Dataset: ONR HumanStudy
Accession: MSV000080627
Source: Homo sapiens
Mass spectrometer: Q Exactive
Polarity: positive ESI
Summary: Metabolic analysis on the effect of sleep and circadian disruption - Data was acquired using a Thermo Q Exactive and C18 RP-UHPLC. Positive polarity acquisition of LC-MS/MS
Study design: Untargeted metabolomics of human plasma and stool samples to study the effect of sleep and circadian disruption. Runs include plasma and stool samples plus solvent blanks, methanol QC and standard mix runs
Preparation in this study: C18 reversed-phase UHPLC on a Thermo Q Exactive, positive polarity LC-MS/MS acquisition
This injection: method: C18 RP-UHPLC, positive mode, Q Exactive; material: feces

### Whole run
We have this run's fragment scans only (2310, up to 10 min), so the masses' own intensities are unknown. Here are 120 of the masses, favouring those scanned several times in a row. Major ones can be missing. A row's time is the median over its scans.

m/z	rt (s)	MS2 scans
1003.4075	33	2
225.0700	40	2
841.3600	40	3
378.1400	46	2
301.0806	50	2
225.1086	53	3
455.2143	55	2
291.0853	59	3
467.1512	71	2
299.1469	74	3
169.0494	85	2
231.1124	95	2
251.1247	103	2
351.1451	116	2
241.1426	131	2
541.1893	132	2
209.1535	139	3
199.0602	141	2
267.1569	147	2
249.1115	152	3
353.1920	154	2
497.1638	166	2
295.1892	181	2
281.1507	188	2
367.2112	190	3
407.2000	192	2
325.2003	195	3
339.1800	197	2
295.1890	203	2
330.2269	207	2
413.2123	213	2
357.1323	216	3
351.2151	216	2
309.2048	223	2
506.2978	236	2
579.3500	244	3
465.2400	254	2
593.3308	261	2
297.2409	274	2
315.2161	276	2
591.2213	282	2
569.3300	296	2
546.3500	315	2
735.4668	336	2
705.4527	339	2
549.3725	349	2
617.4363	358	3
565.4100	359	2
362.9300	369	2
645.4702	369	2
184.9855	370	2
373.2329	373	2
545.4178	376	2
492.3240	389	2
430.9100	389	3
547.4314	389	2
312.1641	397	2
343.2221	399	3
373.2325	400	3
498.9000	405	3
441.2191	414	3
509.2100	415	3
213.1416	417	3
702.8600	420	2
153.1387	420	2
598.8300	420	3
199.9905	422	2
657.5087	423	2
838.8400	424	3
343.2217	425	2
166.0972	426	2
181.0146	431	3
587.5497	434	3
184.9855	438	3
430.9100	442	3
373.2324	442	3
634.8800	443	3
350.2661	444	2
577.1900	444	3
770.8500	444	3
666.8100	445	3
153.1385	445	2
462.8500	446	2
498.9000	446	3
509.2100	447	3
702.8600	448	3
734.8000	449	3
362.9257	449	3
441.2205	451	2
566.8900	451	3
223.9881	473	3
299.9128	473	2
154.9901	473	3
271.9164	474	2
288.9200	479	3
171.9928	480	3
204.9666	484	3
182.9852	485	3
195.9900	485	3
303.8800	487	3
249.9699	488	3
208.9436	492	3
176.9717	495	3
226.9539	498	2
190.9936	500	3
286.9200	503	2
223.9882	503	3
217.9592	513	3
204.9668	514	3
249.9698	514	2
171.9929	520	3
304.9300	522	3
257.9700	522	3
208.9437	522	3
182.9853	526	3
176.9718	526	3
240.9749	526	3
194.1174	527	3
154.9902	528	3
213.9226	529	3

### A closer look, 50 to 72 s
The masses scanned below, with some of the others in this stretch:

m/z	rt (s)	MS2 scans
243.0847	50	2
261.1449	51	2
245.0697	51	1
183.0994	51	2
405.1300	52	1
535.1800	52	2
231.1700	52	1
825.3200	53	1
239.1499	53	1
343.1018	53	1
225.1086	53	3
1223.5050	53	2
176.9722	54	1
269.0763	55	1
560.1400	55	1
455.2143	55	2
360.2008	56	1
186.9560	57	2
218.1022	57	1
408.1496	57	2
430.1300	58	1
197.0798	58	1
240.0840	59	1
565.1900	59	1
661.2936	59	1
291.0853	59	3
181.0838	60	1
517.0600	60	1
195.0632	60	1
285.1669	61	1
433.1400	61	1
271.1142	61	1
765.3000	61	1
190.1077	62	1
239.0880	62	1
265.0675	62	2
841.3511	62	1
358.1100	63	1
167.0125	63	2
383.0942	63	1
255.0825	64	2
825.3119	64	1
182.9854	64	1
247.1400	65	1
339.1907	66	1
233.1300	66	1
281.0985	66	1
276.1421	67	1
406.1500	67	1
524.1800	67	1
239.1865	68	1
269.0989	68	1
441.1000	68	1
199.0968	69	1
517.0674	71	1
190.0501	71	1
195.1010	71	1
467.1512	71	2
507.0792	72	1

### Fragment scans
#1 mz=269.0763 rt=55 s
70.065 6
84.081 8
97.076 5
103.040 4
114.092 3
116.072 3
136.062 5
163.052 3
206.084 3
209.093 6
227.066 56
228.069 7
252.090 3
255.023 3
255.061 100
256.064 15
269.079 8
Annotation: Formula candidates: C11H13N2O6+ 0.75. Top candidate: [M+H]+ of C11H12N2O6. Assuming C11H13N2O6+: peaks explained: 255.061 C10H11N2O6+, 227.066 C9H11N2O5+, 97.076 C5H9N2+, 84.081 C5H10N+, 70.065 C4H8N+. Mass differences fit C2H2O to 227.066.

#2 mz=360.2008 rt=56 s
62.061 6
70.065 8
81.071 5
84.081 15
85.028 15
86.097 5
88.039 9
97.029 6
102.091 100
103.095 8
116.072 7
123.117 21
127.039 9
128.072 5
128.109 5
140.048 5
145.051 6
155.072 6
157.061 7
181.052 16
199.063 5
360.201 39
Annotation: Ion C17H30NO7+, likely [M+H]+ of C17H29NO7; structure open. This scan alone may not settle the call.
Peak formulas, by exact mass: 360.201 C17H30NO7+ precursor; 181.052 C12H7NO+•; 140.048 C10H6N+; 127.039 C6H7O3+; 123.117 C9H15+; 102.091 C5H12NO+; 97.029 C5H5O2+; 88.039 C3H6NO2+; 86.097 C5H12N+; 85.028 C4H5O2+; 84.081 C5H10N+; 81.071 C6H9+; 70.065 C4H8N+; 62.061 C2H8NO+
Ranked candidates for C17H29NO7 [M+H]+: CC1(C)CC(OC(=O)CC(CC(=O)O)C(=O)O)CC(C)(C)N1CCO (in silico) (0.11); not listed (0.89)

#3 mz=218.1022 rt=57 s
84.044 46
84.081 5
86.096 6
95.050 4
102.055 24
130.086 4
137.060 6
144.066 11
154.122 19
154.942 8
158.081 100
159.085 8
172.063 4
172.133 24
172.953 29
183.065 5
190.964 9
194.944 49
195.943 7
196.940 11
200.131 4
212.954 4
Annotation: Ion C9H16NO5+, likely [M+H]+ of C9H15NO5; structure open. Class: Carboxylic acids and derivatives.
Peak formulas, by exact mass: 183.065 C9H11O4+ loss of H2O + NH3; 158.081 C7H12NO3+ loss of C2H4O2; 144.066 C6H10NO3+ loss of C3H6O2; 137.060 C8H9O2+; 130.086 C6H12NO2+ loss of C3H4O3; 102.055 C4H8NO2+ loss of C5H8O3; 86.096 C5H12N+ loss of C4H4O5; 84.081 C5H10N+ loss of C4H6O5; 84.044 C4H6NO+ loss of C5H10O4
Ranked candidates for C9H15NO5 [M+H]+: 4-acetamido-5-ethoxy-5-oxopentanoic acid, CCOC(=O)C(CCC(=O)O)NC(C)=O (0.36); 2-(butanoylamino)pentanedioic acid, CCCC(=O)NC(CCC(=O)O)C(=O)O (0.04); not listed (0.60)

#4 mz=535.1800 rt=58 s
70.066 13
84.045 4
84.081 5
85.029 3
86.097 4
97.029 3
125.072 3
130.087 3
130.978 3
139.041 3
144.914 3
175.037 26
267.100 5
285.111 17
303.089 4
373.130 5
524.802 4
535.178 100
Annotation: Fragments with one fitting formula: 130.087 C6H12NO2+, 125.072 C6H9N2O+, 97.029 C5H5O2+, 86.097 C5H12N+, 85.029 C4H5O2+, 84.081 C5H10N+, 84.045 C4H6NO+, 70.066 C4H8N+. Possible markers: 84.081 (lysine or pipecolate immonium), 70.066 (proline immonium).

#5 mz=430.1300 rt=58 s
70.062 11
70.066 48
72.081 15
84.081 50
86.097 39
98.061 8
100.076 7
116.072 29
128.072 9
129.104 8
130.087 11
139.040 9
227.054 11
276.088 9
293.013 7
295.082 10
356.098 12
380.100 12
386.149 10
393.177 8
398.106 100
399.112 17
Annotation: Best ion formula, uncertain: C16H25NNaO11+. Another ion of the same compound would help confirm this.
Peak formulas, by exact mass: 399.112 C15H22NNaO10+•; 398.106 C15H21NNaO10+ loss of CH4O; 356.098 C15H18NO9+; 295.082 C14H15O7+; 276.088 C14H14NO5+; 227.054 C10H11O6+; 116.072 C5H10NO2+; 100.076 C5H10NO+; 98.061 C5H8NO+; 86.097 C5H12N+; 84.081 C5H10N+; 72.081 C4H10N+; 70.066 C4H8N+

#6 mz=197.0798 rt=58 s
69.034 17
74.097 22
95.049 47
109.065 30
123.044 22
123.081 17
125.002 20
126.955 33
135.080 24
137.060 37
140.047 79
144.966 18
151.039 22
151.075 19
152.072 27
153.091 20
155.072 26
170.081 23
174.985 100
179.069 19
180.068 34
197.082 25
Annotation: Mass differences fit H2O to 179.069, CO2 to 153.091, C2H6O to 151.039, C2H4O2 to 137.060.

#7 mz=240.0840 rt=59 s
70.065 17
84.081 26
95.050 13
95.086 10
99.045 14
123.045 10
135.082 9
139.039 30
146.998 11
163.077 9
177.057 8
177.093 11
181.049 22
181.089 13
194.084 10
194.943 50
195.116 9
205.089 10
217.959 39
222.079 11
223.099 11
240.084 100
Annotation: Comes out with scan 3, and the two masses fit one molecule, C9H15NO5, as [M+H]+ there and [M+Na]+ here. So this ion is probably C9H15NNaO5+.

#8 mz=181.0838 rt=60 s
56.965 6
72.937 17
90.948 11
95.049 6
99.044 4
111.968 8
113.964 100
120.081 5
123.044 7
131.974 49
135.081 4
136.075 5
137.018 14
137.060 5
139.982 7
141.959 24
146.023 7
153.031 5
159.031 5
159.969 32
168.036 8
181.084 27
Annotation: Reads as inorganic or metal-containing ion.

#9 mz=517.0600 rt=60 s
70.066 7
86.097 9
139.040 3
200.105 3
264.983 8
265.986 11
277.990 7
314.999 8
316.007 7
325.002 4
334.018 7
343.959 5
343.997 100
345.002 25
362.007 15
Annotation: Fragments with one fitting formula: 86.097 C5H12N+, 70.066 C4H8N+.

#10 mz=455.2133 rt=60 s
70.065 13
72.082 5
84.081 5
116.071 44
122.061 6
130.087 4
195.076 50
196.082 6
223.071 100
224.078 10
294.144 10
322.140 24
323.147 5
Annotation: Best ion formula, uncertain: C20H31N4O8+. The call may need more than this one scan.
Peak formulas, by exact mass: 322.140 C15H20N3O5+ loss of C5H11NO3; 294.144 C14H20N3O4+ loss of C6H11NO4; 224.078 C7H14NO7+; 223.071 C10H11N2O4+; 195.076 C9H11N2O3+; 116.071 C5H10NO2+; 84.081 C5H10N+; 72.082 C4H10N+; 70.065 C4H8N+

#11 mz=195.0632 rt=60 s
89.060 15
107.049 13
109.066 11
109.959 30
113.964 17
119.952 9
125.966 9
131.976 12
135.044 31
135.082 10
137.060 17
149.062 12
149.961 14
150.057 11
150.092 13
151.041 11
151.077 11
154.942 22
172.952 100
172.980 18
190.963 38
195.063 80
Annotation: Best ion formula, uncertain: C8H12NaO4+. Another ion of the same compound would help confirm this.

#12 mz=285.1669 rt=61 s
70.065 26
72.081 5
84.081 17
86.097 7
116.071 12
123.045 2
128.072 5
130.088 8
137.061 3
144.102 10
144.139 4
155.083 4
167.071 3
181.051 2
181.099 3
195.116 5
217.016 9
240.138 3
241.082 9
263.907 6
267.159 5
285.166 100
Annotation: Fragments with one fitting formula: 86.097 C5H12N+, 84.081 C5H10N+, 72.081 C4H10N+, 70.065 C4H8N+. Possible markers: 86.097 (leucine or isoleucine immonium), 84.081 (lysine or pipecolate immonium), 70.065 (proline immonium).

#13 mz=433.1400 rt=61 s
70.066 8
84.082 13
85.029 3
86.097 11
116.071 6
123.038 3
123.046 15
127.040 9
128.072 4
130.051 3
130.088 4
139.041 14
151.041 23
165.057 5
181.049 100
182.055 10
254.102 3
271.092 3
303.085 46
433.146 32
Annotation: Fragments with one fitting formula: 116.071 C5H10NO2+, 86.097 C5H12N+, 84.082 C5H10N+, 70.066 C4H8N+.

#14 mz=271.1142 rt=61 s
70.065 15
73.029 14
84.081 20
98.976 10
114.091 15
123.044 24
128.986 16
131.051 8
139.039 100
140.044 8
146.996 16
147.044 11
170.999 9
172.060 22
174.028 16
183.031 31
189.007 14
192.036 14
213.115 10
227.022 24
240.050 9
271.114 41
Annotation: Fragments with one fitting formula: 73.029 C3H5O2+, 70.065 C4H8N+. Possible markers: 70.065 (proline immonium).

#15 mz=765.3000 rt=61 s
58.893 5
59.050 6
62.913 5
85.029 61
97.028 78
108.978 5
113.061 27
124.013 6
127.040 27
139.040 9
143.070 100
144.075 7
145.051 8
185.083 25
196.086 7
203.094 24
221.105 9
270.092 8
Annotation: Fragments with one fitting formula: 113.061 C6H9O2+, 85.029 C4H5O2+, 59.050 C3H7O+.

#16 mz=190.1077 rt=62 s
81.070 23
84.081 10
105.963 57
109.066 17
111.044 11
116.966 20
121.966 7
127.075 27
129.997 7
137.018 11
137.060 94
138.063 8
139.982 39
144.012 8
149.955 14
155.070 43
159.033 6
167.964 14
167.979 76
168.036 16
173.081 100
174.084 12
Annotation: Ion C8H16NO4+, likely [M+NH4]+ of C8H12O4; structure open. This scan alone may not settle the call.
Peak formulas, by exact mass: 173.081 C8H13O4+ loss of NH3; 155.070 C8H11O3+ loss of H2O + NH3; 137.060 C8H9O2+ loss of 2 H2O + NH3; 127.075 C7H11O2+ loss of CH5NO2; 111.044 C6H7O2+; 81.070 C6H9+ loss of C2H7NO4

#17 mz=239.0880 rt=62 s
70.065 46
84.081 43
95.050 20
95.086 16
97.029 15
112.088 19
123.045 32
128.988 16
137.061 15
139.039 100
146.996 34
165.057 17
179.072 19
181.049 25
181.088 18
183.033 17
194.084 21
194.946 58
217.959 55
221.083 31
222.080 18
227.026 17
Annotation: Fragments with one fitting formula: 97.029 C5H5O2+, 95.086 C7H11+, 95.050 C6H7O+.

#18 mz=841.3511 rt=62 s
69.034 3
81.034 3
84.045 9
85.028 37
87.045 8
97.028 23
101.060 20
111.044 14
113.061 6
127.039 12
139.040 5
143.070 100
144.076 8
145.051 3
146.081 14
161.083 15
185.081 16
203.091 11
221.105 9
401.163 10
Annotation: Fragments with one fitting formula: 146.081 C6H12NO3+, 87.045 C4H7O2+, 85.028 C4H5O2+, 84.045 C4H6NO+.

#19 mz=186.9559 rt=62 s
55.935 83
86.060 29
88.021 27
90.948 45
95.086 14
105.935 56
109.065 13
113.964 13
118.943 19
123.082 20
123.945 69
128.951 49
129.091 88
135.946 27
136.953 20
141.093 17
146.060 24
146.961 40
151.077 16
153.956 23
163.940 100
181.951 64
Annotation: Reads as inorganic or metal-containing ion.

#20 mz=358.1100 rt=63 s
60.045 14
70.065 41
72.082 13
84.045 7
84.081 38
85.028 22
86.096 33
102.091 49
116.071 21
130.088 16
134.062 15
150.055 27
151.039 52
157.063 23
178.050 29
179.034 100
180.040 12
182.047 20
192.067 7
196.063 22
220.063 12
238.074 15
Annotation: The ion is C15H20NO9+.
Peak formulas, by exact mass: 179.034 C9H7O4+ loss of C6H13NO5; 178.050 C9H8NO3+ loss of C6H12O6; 151.039 C8H7O3+; 150.055 C8H8NO2+; 116.071 C5H10NO2+; 102.091 C5H12NO+; 86.096 C5H12N+; 85.028 C4H5O2+; 84.081 C5H10N+; 84.045 C4H6NO+; 72.082 C4H10N+; 70.065 C4H8N+; 60.045 C2H6NO+

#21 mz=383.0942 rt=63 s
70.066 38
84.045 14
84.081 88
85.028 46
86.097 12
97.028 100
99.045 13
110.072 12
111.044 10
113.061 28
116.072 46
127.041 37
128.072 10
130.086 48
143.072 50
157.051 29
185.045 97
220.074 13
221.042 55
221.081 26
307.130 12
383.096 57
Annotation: Mass differences fit C6H10O5 to 221.042. Fragments with one fitting formula: 113.061 C6H9O2+, 99.045 C5H7O2+, 86.097 C5H12N+, 85.028 C4H5O2+, 84.081 C5H10N+, 84.045 C4H6NO+, 70.066 C4H8N+. Possible markers: 84.081 (lysine or pipecolate immonium), 70.066 (proline immonium).

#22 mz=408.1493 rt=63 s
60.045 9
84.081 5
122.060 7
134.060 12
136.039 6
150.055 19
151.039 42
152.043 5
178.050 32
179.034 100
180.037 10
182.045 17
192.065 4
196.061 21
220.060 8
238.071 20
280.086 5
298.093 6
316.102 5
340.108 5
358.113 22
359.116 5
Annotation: Ion C16H26NO11+, likely [M+H]+ of C16H25NO11; structure open. Class: Organooxygen compounds.
Peak formulas, by exact mass: 358.113 C15H20NO9+; 316.102 C13H18NO8+ loss of C3H8O3; 298.093 C13H16NO7+; 220.060 C11H10NO4+; 196.061 C9H10NO4+; 192.065 C10H10NO3+; 182.045 C8H8NO4+; 179.034 C9H7O4+; 178.050 C9H8NO3+; 151.039 C8H7O3+; 150.055 C8H8NO2+; 136.039 C7H6NO2+; 134.060 C8H8NO+; 122.060 C7H8NO+; 84.081 C5H10N+; 60.045 C2H6NO+
Ranked candidates for C16H25NO11 [M+H]+: COC1(C(=O)O)CC(O)C(NC(C)=O)C(C(OC(C)=O)C(O)COC(C)=O)O1 (in silico) (0.07); COC1(C(=O)O)CC(OC(C)=O)C(NC(C)=O)C(C(O)C(O)COC(C)=O)O1 (0.03); not listed (0.90)

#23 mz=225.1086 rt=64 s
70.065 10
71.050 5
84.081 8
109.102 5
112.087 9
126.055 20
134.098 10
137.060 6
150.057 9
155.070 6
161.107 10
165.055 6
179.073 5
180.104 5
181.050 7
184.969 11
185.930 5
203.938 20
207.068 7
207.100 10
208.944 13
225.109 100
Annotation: Fragments with one fitting formula: 109.102 C8H13+, 71.050 C4H7O+.

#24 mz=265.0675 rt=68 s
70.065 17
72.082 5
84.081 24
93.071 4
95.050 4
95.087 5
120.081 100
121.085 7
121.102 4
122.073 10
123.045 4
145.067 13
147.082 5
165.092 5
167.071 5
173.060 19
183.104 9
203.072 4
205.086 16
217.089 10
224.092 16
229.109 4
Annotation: Unknown.

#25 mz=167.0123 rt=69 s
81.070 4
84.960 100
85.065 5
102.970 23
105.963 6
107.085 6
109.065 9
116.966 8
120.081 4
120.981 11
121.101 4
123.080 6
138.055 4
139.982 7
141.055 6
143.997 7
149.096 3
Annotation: Reads as inorganic or metal-containing ion. This scan alone may not settle the call.

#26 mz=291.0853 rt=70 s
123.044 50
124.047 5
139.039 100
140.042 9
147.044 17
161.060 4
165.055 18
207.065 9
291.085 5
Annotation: [M+H]+ of epicatechin (C15H14O6); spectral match. Oc1cc(O)c2c(c1)OC(c1ccc(O)c(O)c1)C(O)C2 The isomer 3`,4,4`,5,7-Pentahydroxyflavan (Oc1cc(O)c2c(c1)OC(c1ccc(O)c(O)c1)CC2O) fits about as well. Belongs to Flavonoids.
Peak formulas, by exact mass: 291.085 C15H15O6+ precursor; 207.065 C11H11O4+ loss of C4H4O2; 165.055 C9H9O3+ loss of C6H6O3; 161.060 C10H9O2+ loss of C5H6O4; 147.044 C9H7O2+ loss of C6H8O4; 139.039 C7H7O3+ loss of C8H8O3; 123.044 C7H7O2+ loss of C8H8O4

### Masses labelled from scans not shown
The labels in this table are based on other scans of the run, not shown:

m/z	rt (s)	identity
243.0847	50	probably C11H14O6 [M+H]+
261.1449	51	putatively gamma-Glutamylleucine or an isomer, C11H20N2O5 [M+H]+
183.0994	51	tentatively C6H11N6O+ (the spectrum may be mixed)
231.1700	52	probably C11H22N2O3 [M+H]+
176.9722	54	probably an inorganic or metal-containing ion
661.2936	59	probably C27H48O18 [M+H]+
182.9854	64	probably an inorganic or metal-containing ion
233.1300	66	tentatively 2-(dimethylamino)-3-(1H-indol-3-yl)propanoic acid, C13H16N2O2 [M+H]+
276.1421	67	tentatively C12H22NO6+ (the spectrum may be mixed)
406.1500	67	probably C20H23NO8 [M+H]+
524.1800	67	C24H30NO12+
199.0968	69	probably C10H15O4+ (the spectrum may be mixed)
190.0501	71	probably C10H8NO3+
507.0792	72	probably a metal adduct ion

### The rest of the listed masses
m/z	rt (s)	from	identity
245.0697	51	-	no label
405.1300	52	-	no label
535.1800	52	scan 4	no label
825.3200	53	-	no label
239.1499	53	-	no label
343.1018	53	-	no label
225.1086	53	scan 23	no label
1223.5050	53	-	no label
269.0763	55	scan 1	no label
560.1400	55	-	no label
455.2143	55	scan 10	tentatively C20H31N4O8+
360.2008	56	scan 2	probably C17H29NO7 [M+H]+
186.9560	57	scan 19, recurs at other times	probably an inorganic or metal-containing ion (perhaps background, or a peak's tail)
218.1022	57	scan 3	probably C9H15NO5 [M+H]+
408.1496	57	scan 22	probably C16H25NO11 [M+H]+
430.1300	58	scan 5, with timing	probably [M+Na]+ of the molecule that gives 408.1496 (C16H25NO11)
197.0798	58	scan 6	no label
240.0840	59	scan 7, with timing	probably [M+Na]+ of the molecule that gives 218.1022 (C9H15NO5)
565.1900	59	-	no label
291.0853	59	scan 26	putatively epicatechin or an isomer, C15H14O6 [M+H]+
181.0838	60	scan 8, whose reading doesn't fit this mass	no label
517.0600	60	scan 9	no label
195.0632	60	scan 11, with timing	probably [M+Na]+ of the molecule that gives 190.1077 (C8H12O4)
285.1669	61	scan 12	no label
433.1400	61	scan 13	no label
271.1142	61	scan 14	no label
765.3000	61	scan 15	no label
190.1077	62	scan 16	probably C8H12O4 [M+NH4]+
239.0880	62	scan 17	no label
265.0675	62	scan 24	no label
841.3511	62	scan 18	no label
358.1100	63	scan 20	C15H20NO9+
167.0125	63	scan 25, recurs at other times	probably an inorganic or metal-containing ion (perhaps background, or a peak's tail)
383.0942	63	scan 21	no label
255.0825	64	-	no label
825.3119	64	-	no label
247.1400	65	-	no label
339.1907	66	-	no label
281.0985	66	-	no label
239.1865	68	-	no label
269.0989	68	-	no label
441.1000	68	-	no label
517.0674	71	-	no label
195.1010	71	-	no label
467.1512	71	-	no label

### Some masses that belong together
- At 57 s, 2 masses probably come from one molecule, C9H15NO5: 218.1022 [M+H]+ and 240.0840 [M+Na]+.
- At 57 s, 2 masses probably come from one molecule, C16H25NO11: 408.1496 [M+H]+ and 430.1300 [M+Na]+.
- At 62 s, 2 masses probably come from one molecule, C8H12O4: 190.1077 [M+NH4]+ and 195.0632 [M+Na]+.